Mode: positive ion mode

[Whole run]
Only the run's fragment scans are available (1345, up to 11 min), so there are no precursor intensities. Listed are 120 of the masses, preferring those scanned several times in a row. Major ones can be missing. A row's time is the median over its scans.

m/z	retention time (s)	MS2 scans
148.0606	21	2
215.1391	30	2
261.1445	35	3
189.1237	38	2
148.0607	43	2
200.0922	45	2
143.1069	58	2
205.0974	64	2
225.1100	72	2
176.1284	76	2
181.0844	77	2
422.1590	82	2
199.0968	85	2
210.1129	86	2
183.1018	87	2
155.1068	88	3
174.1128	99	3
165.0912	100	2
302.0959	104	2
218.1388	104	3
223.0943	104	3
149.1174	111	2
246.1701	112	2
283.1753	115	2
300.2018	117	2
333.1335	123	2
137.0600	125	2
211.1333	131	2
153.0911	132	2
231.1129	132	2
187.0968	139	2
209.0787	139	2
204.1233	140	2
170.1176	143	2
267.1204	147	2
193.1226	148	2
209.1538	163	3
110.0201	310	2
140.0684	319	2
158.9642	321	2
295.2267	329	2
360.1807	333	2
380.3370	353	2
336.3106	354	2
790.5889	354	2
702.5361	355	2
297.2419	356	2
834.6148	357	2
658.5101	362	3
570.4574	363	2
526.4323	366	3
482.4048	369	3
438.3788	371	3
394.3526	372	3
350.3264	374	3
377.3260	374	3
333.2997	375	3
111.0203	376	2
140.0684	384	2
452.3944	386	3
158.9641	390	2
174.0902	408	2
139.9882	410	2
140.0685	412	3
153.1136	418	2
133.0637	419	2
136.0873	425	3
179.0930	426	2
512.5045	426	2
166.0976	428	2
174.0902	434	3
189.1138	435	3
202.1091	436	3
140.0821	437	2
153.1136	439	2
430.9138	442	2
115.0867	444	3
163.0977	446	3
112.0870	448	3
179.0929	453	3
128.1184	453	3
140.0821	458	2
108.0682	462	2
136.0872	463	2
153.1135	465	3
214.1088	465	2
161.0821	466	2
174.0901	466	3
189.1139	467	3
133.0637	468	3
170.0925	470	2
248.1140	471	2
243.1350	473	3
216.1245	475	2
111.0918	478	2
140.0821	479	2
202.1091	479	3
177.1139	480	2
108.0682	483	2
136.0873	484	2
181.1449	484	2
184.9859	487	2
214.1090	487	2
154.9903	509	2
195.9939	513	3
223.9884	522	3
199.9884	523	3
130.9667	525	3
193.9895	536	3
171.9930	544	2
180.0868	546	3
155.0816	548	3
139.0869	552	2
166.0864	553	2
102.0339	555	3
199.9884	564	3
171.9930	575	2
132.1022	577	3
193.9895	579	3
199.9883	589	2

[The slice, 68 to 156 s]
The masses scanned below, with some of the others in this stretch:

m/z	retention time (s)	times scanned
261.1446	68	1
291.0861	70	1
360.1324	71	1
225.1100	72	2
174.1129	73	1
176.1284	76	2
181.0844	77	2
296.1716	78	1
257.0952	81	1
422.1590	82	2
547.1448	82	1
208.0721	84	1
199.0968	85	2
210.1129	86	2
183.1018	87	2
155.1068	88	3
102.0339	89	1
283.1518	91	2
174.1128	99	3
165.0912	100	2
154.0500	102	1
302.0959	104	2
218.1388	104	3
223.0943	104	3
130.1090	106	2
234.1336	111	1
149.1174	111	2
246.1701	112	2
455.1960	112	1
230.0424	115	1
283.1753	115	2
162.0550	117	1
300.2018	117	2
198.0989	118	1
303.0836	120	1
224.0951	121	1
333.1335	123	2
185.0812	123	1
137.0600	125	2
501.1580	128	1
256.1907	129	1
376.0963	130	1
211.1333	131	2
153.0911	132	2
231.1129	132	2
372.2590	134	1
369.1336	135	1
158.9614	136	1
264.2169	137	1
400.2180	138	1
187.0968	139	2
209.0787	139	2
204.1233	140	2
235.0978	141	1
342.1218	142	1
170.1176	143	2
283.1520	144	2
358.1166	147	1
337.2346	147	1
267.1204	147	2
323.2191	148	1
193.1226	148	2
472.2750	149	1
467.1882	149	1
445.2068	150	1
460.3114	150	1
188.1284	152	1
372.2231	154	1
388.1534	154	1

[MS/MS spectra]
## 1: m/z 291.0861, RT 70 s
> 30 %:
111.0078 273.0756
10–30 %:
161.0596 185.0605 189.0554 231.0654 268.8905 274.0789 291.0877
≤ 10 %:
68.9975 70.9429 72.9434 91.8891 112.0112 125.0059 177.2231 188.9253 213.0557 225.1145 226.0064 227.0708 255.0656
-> Likely formula C15H14O6 ([M+H]+, ion C15H15O6+). Estimated probability 0.89.
Annotated peaks:
  m/z 68.9975 C3HO2+
  m/z 111.0078 C5H3O3+
  m/z 161.0596 C10H9O2+
  m/z 185.0605 C12H9O2+
  m/z 189.0554 C11H9O3+
  m/z 213.0557 C13H9O3+ (C2H6O3 lost)
  m/z 227.0708 C14H11O3+ (CH2O2 + H2O lost)
  m/z 231.0654 C13H11O4+ (C2H4O2 lost)
  m/z 255.0656 C15H11O4+ (2 H2O lost)
  m/z 273.0756 C15H13O5+ (H2O lost)
  m/z 291.0877 C15H15O6+ precursor

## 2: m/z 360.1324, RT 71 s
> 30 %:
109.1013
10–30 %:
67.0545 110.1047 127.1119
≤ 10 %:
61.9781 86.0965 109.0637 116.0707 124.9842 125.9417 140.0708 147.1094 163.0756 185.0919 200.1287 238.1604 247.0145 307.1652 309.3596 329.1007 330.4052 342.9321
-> Fragments with one fitting formula: 140.0708 C7H10NO2+, 127.1119 C8H15O+, 116.0707 C5H10NO2+, 109.1013 C8H13+, 86.0965 C5H12N+, 67.0545 C5H7+. No confident formula. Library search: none.

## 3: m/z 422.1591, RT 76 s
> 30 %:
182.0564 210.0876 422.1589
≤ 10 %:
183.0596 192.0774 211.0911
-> [M+H]+ of C19H24ClN5O4; best candidate, uncertain: O=c1n(CCCN2CCN(c3ccc(O)c(Cl)c3)CC2)nc2n1C=CC(O)C2O. Estimated probability 0.50. Class: Diazinanes.
Chance of each structure for C19H24ClN5O4 [M+H]+:
  O=c1n(CCCN2CCN(c3ccc(O)c(Cl)c3)CC2)nc2n1C=CC(O)C2O 0.50
  other 0.50
Annotated peaks:
  m/z 182.0564 C7H8N3O3+
  m/z 210.0876 C9H12N3O3+
  m/z 422.1589 C19H25ClN5O4+ precursor

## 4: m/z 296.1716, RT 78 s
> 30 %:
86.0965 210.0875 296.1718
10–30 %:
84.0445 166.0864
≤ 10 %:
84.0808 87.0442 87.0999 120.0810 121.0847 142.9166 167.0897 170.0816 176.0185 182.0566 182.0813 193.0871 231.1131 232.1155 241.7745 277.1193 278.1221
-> Fragments with one fitting formula: 120.0810 C8H10N+, 87.0442 C4H7O2+, 86.0965 C5H12N+, 84.0808 C5H10N+, 84.0445 C4H6NO+. No confident formula. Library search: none.

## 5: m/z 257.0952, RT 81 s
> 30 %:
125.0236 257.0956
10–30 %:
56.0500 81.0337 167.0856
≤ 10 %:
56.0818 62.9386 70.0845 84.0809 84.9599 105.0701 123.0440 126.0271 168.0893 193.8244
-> Formula candidates: C11H17N2O3S+, score 0.75. Top candidate: [M+H]+ of C11H16N2O3S. Under C11H17N2O3S+: peaks explained: 125.0236 C6H5O3+, 123.0440 C7H7O2+, 105.0701 C8H9+, 84.0809 C5H10N+, 81.0337 C5H5O+, 56.0500 C3H6N+. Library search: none.

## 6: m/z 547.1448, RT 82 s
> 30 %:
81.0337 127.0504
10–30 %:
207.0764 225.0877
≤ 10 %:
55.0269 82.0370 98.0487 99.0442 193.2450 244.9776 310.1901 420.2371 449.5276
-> [M+H]+ of C20H27N4O12P; best candidate, uncertain: Cc1cn(C2CC(O)C(COP(=O)(O)OC3CC(n4cc(C)c(=O)[nH]c4=O)OC3CO)O2)c(=O)[nH]c1=O. Estimated probability 0.53.
Annotated peaks:
  m/z 81.0337 C5H5O+
  m/z 99.0442 C5H7O2+
  m/z 127.0504 C5H7N2O2+
  m/z 207.0764 C10H11N2O3+
  m/z 225.0877 C10H13N2O4+

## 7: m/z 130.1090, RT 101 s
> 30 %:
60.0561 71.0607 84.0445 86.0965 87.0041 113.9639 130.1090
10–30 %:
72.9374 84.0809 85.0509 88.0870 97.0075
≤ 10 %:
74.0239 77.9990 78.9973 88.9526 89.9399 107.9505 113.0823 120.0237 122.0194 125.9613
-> Likely formula C4H11N5 ([M+H]+, ion C4H12N5+).

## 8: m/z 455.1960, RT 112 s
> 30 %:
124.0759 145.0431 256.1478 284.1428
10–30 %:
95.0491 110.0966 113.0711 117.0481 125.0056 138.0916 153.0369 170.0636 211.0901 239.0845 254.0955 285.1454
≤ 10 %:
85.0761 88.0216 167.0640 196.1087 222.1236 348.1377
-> Fragments with one fitting formula: 138.0916 C8H12NO+, 124.0759 C7H10NO+, 113.0711 C5H9N2O+, 110.0966 C7H12N+, 95.0491 C6H7O+, 85.0761 C4H9N2+. Formula candidates: C20H31N4O6S+, score 0.46. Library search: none.

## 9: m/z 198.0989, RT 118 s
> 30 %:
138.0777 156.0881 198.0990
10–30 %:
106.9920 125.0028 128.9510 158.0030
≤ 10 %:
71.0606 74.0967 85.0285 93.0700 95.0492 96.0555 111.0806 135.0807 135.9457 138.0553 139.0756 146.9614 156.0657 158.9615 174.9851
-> Likely formula C7H11N5O2 ([M+H]+, ion C7H12N5O2+). Estimated probability 0.76.
Annotated peaks:
  m/z 71.0606 C3H7N2+
  m/z 74.0967 C4H12N+
  m/z 85.0285 C4H5O2+
  m/z 96.0555 C4H6N3+
  m/z 138.0777 C5H8N5+ (C2H4O2 lost)
  m/z 156.0881 C5H10N5O+ (C2H2O lost)
  m/z 198.0990 C7H12N5O2+ precursor

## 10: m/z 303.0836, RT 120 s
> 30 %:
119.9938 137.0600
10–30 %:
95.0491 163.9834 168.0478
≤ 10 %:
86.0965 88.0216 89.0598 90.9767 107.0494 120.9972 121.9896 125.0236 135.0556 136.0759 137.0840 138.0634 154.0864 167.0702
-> Best ion formula, uncertain: C12H19N2O3S2+. Estimated probability 0.51.
Annotated peaks:
  m/z 88.0216 C3H6NS+
  m/z 95.0491 C6H7O+
  m/z 119.9938 C3H6NS2+
  m/z 135.0556 C7H7N2O+
  m/z 137.0600 C8H9O2+
  m/z 163.9834 C4H6NO2S2+
  m/z 168.0478 C8H10NOS+

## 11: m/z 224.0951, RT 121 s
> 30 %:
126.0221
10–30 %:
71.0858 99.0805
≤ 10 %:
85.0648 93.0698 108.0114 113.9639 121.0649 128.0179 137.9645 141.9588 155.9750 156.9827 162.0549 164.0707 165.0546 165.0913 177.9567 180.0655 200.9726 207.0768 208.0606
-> [M+H]+ of C8H17NO4S; a weak lead is hexanoyltaurine, CCCCCC(=O)NCCS(=O)(=O)O or something close to it. This scan alone may not settle the call. Estimated probability 0.69.
Chance of each structure for C8H17NO4S [M+H]+:
  hexanoyltaurine, CCCCCC(=O)NCCS(=O)(=O)O 0.36
  other 0.64
Annotated peaks:
  m/z 71.0858 C5H11+
  m/z 85.0648 C5H9O+
  m/z 93.0698 C7H9+
  m/z 99.0805 C6H11O+
  m/z 108.0114 C2H6NO2S+
  m/z 126.0221 C2H8NO3S+ (C6H10O lost)

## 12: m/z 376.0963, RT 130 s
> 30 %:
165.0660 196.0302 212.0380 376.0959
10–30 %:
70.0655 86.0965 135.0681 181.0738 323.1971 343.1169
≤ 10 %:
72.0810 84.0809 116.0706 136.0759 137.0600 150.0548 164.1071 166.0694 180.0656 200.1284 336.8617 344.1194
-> Best ion formula, uncertain: C17H18N3O5S+. Estimated probability 0.55.
Annotated peaks:
  m/z 70.0655 C4H8N+
  m/z 72.0810 C4H10N+
  m/z 84.0809 C5H10N+
  m/z 86.0965 C5H12N+
  m/z 116.0706 C5H10NO2+
  m/z 135.0681 C8H9NO+•
  m/z 136.0759 C8H10NO+
  m/z 137.0600 C8H9O2+
  m/z 150.0548 C8H8NO2+
  m/z 164.1071 C10H14NO+
  m/z 165.0660 C8H9N2O2+
  m/z 180.0656 C9H10NO3+
  m/z 181.0738 C9H11NO3+•
  m/z 212.0380 C9H10NO3S+
  m/z 343.1169 C17H17N3O5+•
  m/z 376.0959 C17H18N3O5S+ precursor

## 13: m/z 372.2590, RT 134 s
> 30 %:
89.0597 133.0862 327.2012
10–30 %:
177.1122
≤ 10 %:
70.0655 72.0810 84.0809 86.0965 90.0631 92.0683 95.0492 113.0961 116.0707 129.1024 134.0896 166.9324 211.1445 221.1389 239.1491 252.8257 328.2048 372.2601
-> Likely formula C16H34O8 ([M+NH4]+, ion C16H38NO8+). Estimated probability 0.85. Class: Organooxygen compounds.
Annotated peaks:
  m/z 89.0597 C4H9O2+
  m/z 133.0862 C6H13O3+
  m/z 177.1122 C8H17O4+
  m/z 239.1491 C10H23O6+
  m/z 327.2012 C14H31O8+ (C2H7N lost)
  m/z 372.2601 C16H38NO8+ precursor

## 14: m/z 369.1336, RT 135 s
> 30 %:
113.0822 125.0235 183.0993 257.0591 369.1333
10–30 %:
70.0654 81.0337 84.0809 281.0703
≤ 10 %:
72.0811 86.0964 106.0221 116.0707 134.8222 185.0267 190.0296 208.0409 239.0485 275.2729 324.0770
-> Fragments with one fitting formula: 125.0235 C6H5O3+, 116.0707 C5H10NO2+, 113.0822 C4H9N4+, 86.0964 C5H12N+, 84.0809 C5H10N+, 81.0337 C5H5O+, 72.0811 C4H10N+, 70.0654 C4H8N+. Formula candidates: C14H21N6O4S+, score 0.24. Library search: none.

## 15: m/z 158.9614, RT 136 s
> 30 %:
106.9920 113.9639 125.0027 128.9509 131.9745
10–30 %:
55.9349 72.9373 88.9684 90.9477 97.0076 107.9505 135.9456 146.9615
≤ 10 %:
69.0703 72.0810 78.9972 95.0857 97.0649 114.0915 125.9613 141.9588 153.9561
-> Reads as salt cluster ion. Estimated probability 0.80.

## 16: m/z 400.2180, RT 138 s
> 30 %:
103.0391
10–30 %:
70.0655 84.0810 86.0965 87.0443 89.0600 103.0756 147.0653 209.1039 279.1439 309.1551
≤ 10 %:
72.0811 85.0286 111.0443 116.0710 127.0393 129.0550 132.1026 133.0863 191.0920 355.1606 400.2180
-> Likely formula C16H30O10 ([M+NH4]+, ion C16H34NO10+). Estimated probability 0.79. Class: Carboxylic acids and derivatives.
Chance of each structure for C16H30O10 [M+NH4]+:
  COC(=O)CCOCCOCCOCCOCCOCCOCC(=O)O 0.10
  CCOC(=O)COCCOCCOCCOCCOCCOCC(=O)O (in silico) 0.07
  other 0.83
Annotated peaks:
  m/z 85.0286 C4H5O2+
  m/z 87.0443 C4H7O2+
  m/z 89.0600 C4H9O2+
  m/z 103.0391 C4H7O3+
  m/z 103.0756 C5H11O2+
  m/z 111.0443 C6H7O2+
  m/z 127.0393 C6H7O3+
  m/z 129.0550 C6H9O3+
  m/z 133.0863 C6H13O3+
  m/z 147.0653 C6H11O4+
  m/z 191.0920 C8H15O5+
  m/z 209.1039 C11H15NO3+•
  m/z 279.1439 C12H23O7+
  m/z 309.1551 C13H25O8+ (C3H9NO2 lost)
  m/z 355.1606 C14H27O10+ (C2H7N lost)
  m/z 400.2180 C16H34NO10+ precursor

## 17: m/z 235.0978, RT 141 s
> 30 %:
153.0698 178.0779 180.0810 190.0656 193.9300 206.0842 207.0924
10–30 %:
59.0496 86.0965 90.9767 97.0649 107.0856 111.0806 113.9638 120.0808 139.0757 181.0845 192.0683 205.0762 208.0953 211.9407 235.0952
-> Likely formula C14H10N4 ([M+H]+, ion C14H11N4+).

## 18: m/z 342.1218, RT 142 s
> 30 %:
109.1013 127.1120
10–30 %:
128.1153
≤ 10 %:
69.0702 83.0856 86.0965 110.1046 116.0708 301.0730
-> Formula candidates: C12H24NO8S+, score 0.83. Under C12H24NO8S+: assigned ions: 127.1120 C8H15O+, 109.1013 C8H13+, 83.0856 C6H11+. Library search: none.

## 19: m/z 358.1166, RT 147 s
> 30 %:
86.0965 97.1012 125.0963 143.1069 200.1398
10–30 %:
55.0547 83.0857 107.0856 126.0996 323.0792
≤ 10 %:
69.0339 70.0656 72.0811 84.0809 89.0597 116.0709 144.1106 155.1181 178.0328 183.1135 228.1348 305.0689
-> Losses from the precursor: H2O + NH3 to 323.0792. Fragments with one fitting formula: 155.1181 C8H15N2O+, 143.1069 C8H15O2+, 125.0963 C8H13O+, 116.0709 C5H10NO2+, 107.0856 C8H11+, 97.1012 C7H13+, 89.0597 C4H9O2+, 86.0965 C5H12N+, 84.0809 C5H10N+, 83.0857 C6H11+, 72.0811 C4H10N+, 70.0656 C4H8N+, 69.0339 C4H5O+, 55.0547 C4H7+. Formula candidates: C15H21ClN3O5+, score 0.27. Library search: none.

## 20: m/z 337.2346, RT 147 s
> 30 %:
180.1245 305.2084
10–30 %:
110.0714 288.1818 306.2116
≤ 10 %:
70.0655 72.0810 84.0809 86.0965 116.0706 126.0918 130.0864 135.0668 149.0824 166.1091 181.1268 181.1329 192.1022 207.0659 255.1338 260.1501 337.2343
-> Losses from the precursor: CH4O to 305.2084. Fragments with one fitting formula: 166.1091 C7H12N5+, 135.0668 C6H7N4+, 110.0714 C5H8N3+, 86.0965 C5H12N+, 84.0809 C5H10N+, 72.0810 C4H10N+, 70.0655 C4H8N+. Formula candidates: C16H29N6O2+, score 0.18. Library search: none.

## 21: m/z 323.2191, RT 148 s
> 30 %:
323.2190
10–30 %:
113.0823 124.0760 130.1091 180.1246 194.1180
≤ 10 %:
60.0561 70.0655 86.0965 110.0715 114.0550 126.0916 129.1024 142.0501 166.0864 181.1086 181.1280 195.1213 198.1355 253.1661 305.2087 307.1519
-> Losses from the precursor: H2O to 305.2087. Formula candidates: C15H27N6O2+, score 0.83. Top candidate: [M+H]+ of C15H26N6O2. Under C15H27N6O2+: peaks explained: 305.2087 C15H25N6O+, 253.1661 C12H21N4O2+, 198.1355 C8H16N5O+, 194.1180 C11H16NO2+, 181.1086 C8H13N4O+, 180.1246 C8H14N5+, 166.0864 C9H12NO2+, 129.1024 C6H13N2O+, 126.0916 C7H12NO+, 124.0760 C7H10NO+, 114.0550 C5H8NO2+, 113.0823 C4H9N4+, 110.0715 C5H8N3+, 86.0965 C5H12N+, 70.0655 C4H8N+. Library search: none.

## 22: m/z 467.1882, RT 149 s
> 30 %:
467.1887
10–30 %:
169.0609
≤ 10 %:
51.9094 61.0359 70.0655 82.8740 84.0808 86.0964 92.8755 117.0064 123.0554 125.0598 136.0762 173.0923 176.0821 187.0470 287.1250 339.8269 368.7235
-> Losses from the precursor: C6H12O6 to 287.1250. Fragments with one fitting formula: 173.0923 C7H13N2O3+, 169.0609 C7H9N2O3+, 136.0762 C8H10NO+, 125.0598 C7H9O2+, 123.0554 C6H7N2O+, 86.0964 C5H12N+, 84.0808 C5H10N+, 70.0655 C4H8N+. Formula candidates: C19H27N6O8+, score 0.20. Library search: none.

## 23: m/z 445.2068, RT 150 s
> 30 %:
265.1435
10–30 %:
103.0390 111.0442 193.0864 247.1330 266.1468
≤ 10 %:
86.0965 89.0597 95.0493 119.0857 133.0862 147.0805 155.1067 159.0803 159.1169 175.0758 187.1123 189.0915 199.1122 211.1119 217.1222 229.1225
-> [M+H]+ of C21H32O10; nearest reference CC(C=CC1(O)C2(C)COC1(C)CC(OC1OC(CO)C(O)C(O)C1O)C2)=CC(=O)O, or a close isomer. Belongs to Lipids and lipid-like molecules / Prenol lipids.
Annotated peaks:
  m/z 95.0493 C6H7O+
  m/z 111.0442 C6H7O2+
  m/z 119.0857 C9H11+
  m/z 147.0805 C10H11O+
  m/z 159.0803 C11H11O+
  m/z 159.1169 C12H15+
  m/z 175.0758 C11H11O2+
  m/z 187.1123 C13H15O+
  m/z 189.0915 C12H13O2+
  m/z 193.0864 C11H13O3+
  m/z 199.1122 C14H15O+
  m/z 211.1119 C15H15O+
  m/z 217.1222 C14H17O2+
  m/z 229.1225 C15H17O2+
  m/z 247.1330 C15H19O3+
  m/z 265.1435 C15H21O4+

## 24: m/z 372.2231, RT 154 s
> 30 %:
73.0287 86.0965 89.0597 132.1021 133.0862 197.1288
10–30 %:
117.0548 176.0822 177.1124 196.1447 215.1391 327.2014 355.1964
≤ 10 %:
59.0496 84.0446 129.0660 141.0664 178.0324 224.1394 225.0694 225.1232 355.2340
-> Best ion formula, uncertain: C15H34NO9+. Estimated probability 0.81.
Annotated peaks:
  m/z 59.0496 C3H7O+
  m/z 73.0287 C3H5O2+
  m/z 89.0597 C4H9O2+
  m/z 117.0548 C5H9O3+
  m/z 133.0862 C6H13O3+
  m/z 177.1124 C8H17O4+
  m/z 327.2014 C14H31O8+ (CH3NO lost)
  m/z 355.1964 C15H31O9+ (NH3 lost)

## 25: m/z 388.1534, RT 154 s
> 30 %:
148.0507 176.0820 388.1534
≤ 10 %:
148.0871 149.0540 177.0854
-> [M+H]+ of C19H22ClN5O2; best candidate, uncertain: 4'-hydroxytrazodone, O=c1n(CCCN2CCN(c3ccc(O)c(Cl)c3)CC2)nc2ccccn12. Estimated probability 0.63. Class: Diazinanes.
Chance of each structure for C19H22ClN5O2 [M+H]+:
  4'-hydroxytrazodone, O=c1n(CCCN2CCN(c3ccc(O)c(Cl)c3)CC2)nc2ccccn12 0.63
  O=c1n(CCC[N+]2([O-])CCN(c3cccc(Cl)c3)CC2)nc2ccccn12 0.04
  other 0.33
Annotated peaks:
  m/z 148.0507 C7H6N3O+
  m/z 148.0871 C8H10N3+
  m/z 176.0820 C9H10N3O+
  m/z 388.1534 C19H23ClN5O2+ precursor

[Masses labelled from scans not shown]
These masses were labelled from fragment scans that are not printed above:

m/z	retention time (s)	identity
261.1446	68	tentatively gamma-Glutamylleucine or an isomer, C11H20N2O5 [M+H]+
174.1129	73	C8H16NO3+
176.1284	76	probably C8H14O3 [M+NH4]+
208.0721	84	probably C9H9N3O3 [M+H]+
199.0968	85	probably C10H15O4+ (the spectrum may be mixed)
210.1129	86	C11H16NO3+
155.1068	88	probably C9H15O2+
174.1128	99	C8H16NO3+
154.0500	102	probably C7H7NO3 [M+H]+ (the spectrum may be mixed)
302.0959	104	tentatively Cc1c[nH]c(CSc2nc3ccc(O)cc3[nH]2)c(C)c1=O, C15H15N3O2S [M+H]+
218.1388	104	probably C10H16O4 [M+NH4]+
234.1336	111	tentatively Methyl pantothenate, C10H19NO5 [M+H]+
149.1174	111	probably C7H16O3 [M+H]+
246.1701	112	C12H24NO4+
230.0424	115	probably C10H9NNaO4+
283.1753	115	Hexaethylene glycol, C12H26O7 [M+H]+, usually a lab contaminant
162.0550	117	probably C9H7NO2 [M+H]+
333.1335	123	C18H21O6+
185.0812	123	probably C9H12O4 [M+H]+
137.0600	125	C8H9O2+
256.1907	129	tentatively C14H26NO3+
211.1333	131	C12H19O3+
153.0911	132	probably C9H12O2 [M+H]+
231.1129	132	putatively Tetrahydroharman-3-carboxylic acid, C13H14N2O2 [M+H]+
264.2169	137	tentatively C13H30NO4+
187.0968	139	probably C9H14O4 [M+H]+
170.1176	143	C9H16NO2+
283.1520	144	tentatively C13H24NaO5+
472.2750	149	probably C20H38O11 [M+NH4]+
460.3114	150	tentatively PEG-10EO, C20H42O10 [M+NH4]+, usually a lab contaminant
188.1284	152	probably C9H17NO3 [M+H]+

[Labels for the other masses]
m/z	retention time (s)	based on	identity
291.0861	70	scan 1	probably C15H14O6 [M+H]+
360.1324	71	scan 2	unknown
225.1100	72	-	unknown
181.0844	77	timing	probably [M+Na]+ of the molecule that gives 176.1284 (C8H14O3)
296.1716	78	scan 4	unknown
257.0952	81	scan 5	unknown
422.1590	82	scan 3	tentatively O=c1n(CCCN2CCN(c3ccc(O)c(Cl)c3)CC2)nc2n1C=CC(O)C2O, C19H24ClN5O4 [M+H]+
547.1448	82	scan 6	tentatively Cc1cn(C2CC(O)C(COP(=O)(O)OC3CC(n4cc(C)c(=O)[nH]c4=O)OC3CO)O2)c(=O)[nH]c1=O, C20H27N4O12P [M+H]+
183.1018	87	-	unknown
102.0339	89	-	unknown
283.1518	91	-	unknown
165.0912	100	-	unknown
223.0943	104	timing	probably [M+Na]+ of the molecule that gives 218.1388 (C10H16O4)
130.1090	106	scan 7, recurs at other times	probably C4H11N5 [M+H]+ (perhaps background, or a peak's tail)
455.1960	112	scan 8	unknown
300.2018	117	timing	probably [M+NH4]+ of the molecule that gives 283.1753 (Hexaethylene glycol), usually a lab contaminant
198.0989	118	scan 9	probably C7H11N5O2 [M+H]+
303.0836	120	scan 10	tentatively C12H19N2O3S2+
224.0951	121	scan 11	tentatively hexanoyltaurine or an isomer, C8H17NO4S [M+H]+
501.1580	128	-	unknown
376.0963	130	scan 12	tentatively C17H18N3O5S+
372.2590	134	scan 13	probably C16H34O8 [M+NH4]+
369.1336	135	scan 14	unknown
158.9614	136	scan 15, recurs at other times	probably a salt cluster ion (perhaps background, or a peak's tail)
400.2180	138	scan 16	probably C16H30O10 [M+NH4]+
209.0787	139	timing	probably [M+Na]+ of the molecule that gives 187.0968 (C9H14O4)
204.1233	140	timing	probably [M+NH4]+ of the molecule that gives 187.0968 (C9H14O4)
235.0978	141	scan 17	probably C14H10N4 [M+H]+
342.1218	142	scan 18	unknown
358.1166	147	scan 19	unknown
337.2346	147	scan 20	unknown
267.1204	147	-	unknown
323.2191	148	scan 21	unknown
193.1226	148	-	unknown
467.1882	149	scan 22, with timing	probably [M+Na]+ of the molecule that gives 445.2068 (C21H32O10)
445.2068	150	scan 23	tentatively CC(C=CC1(O)C2(C)COC1(C)CC(OC1OC(CO)C(O)C(O)C1O)C2)=CC(=O)O or an isomer, C21H32O10 [M+H]+
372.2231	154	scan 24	tentatively C15H34NO9+
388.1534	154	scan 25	tentatively 4'-hydroxytrazodone, C19H22ClN5O2 [M+H]+

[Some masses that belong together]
- At 76 s, 2 masses probably come from one molecule, C8H14O3: 176.1284 [M+NH4]+ and 181.0844 [M+Na]+.
- At 104 s, 2 masses probably come from one molecule, C10H16O4: 218.1388 [M+NH4]+ and 223.0943 [M+Na]+.
- At 115 s, 2 masses probably come from one molecule, Hexaethylene glycol (C12H26O7), usually a lab contaminant: 283.1753 [M+H]+ and 300.2018 [M+NH4]+.
- At 139 s, 3 masses probably come from one molecule, C9H14O4: 187.0968 [M+H]+, 209.0787 [M+Na]+ and 204.1233 [M+NH4]+.
- At 150 s, 2 masses probably come from one molecule, tentatively CC(C=CC1(O)C2(C)COC1(C)CC(OC1OC(CO)C(O)C(O)C1O)C2)=CC(=O)O or an isomer (C21H32O10): 445.2068 [M+H]+ and 467.1882 [M+Na]+.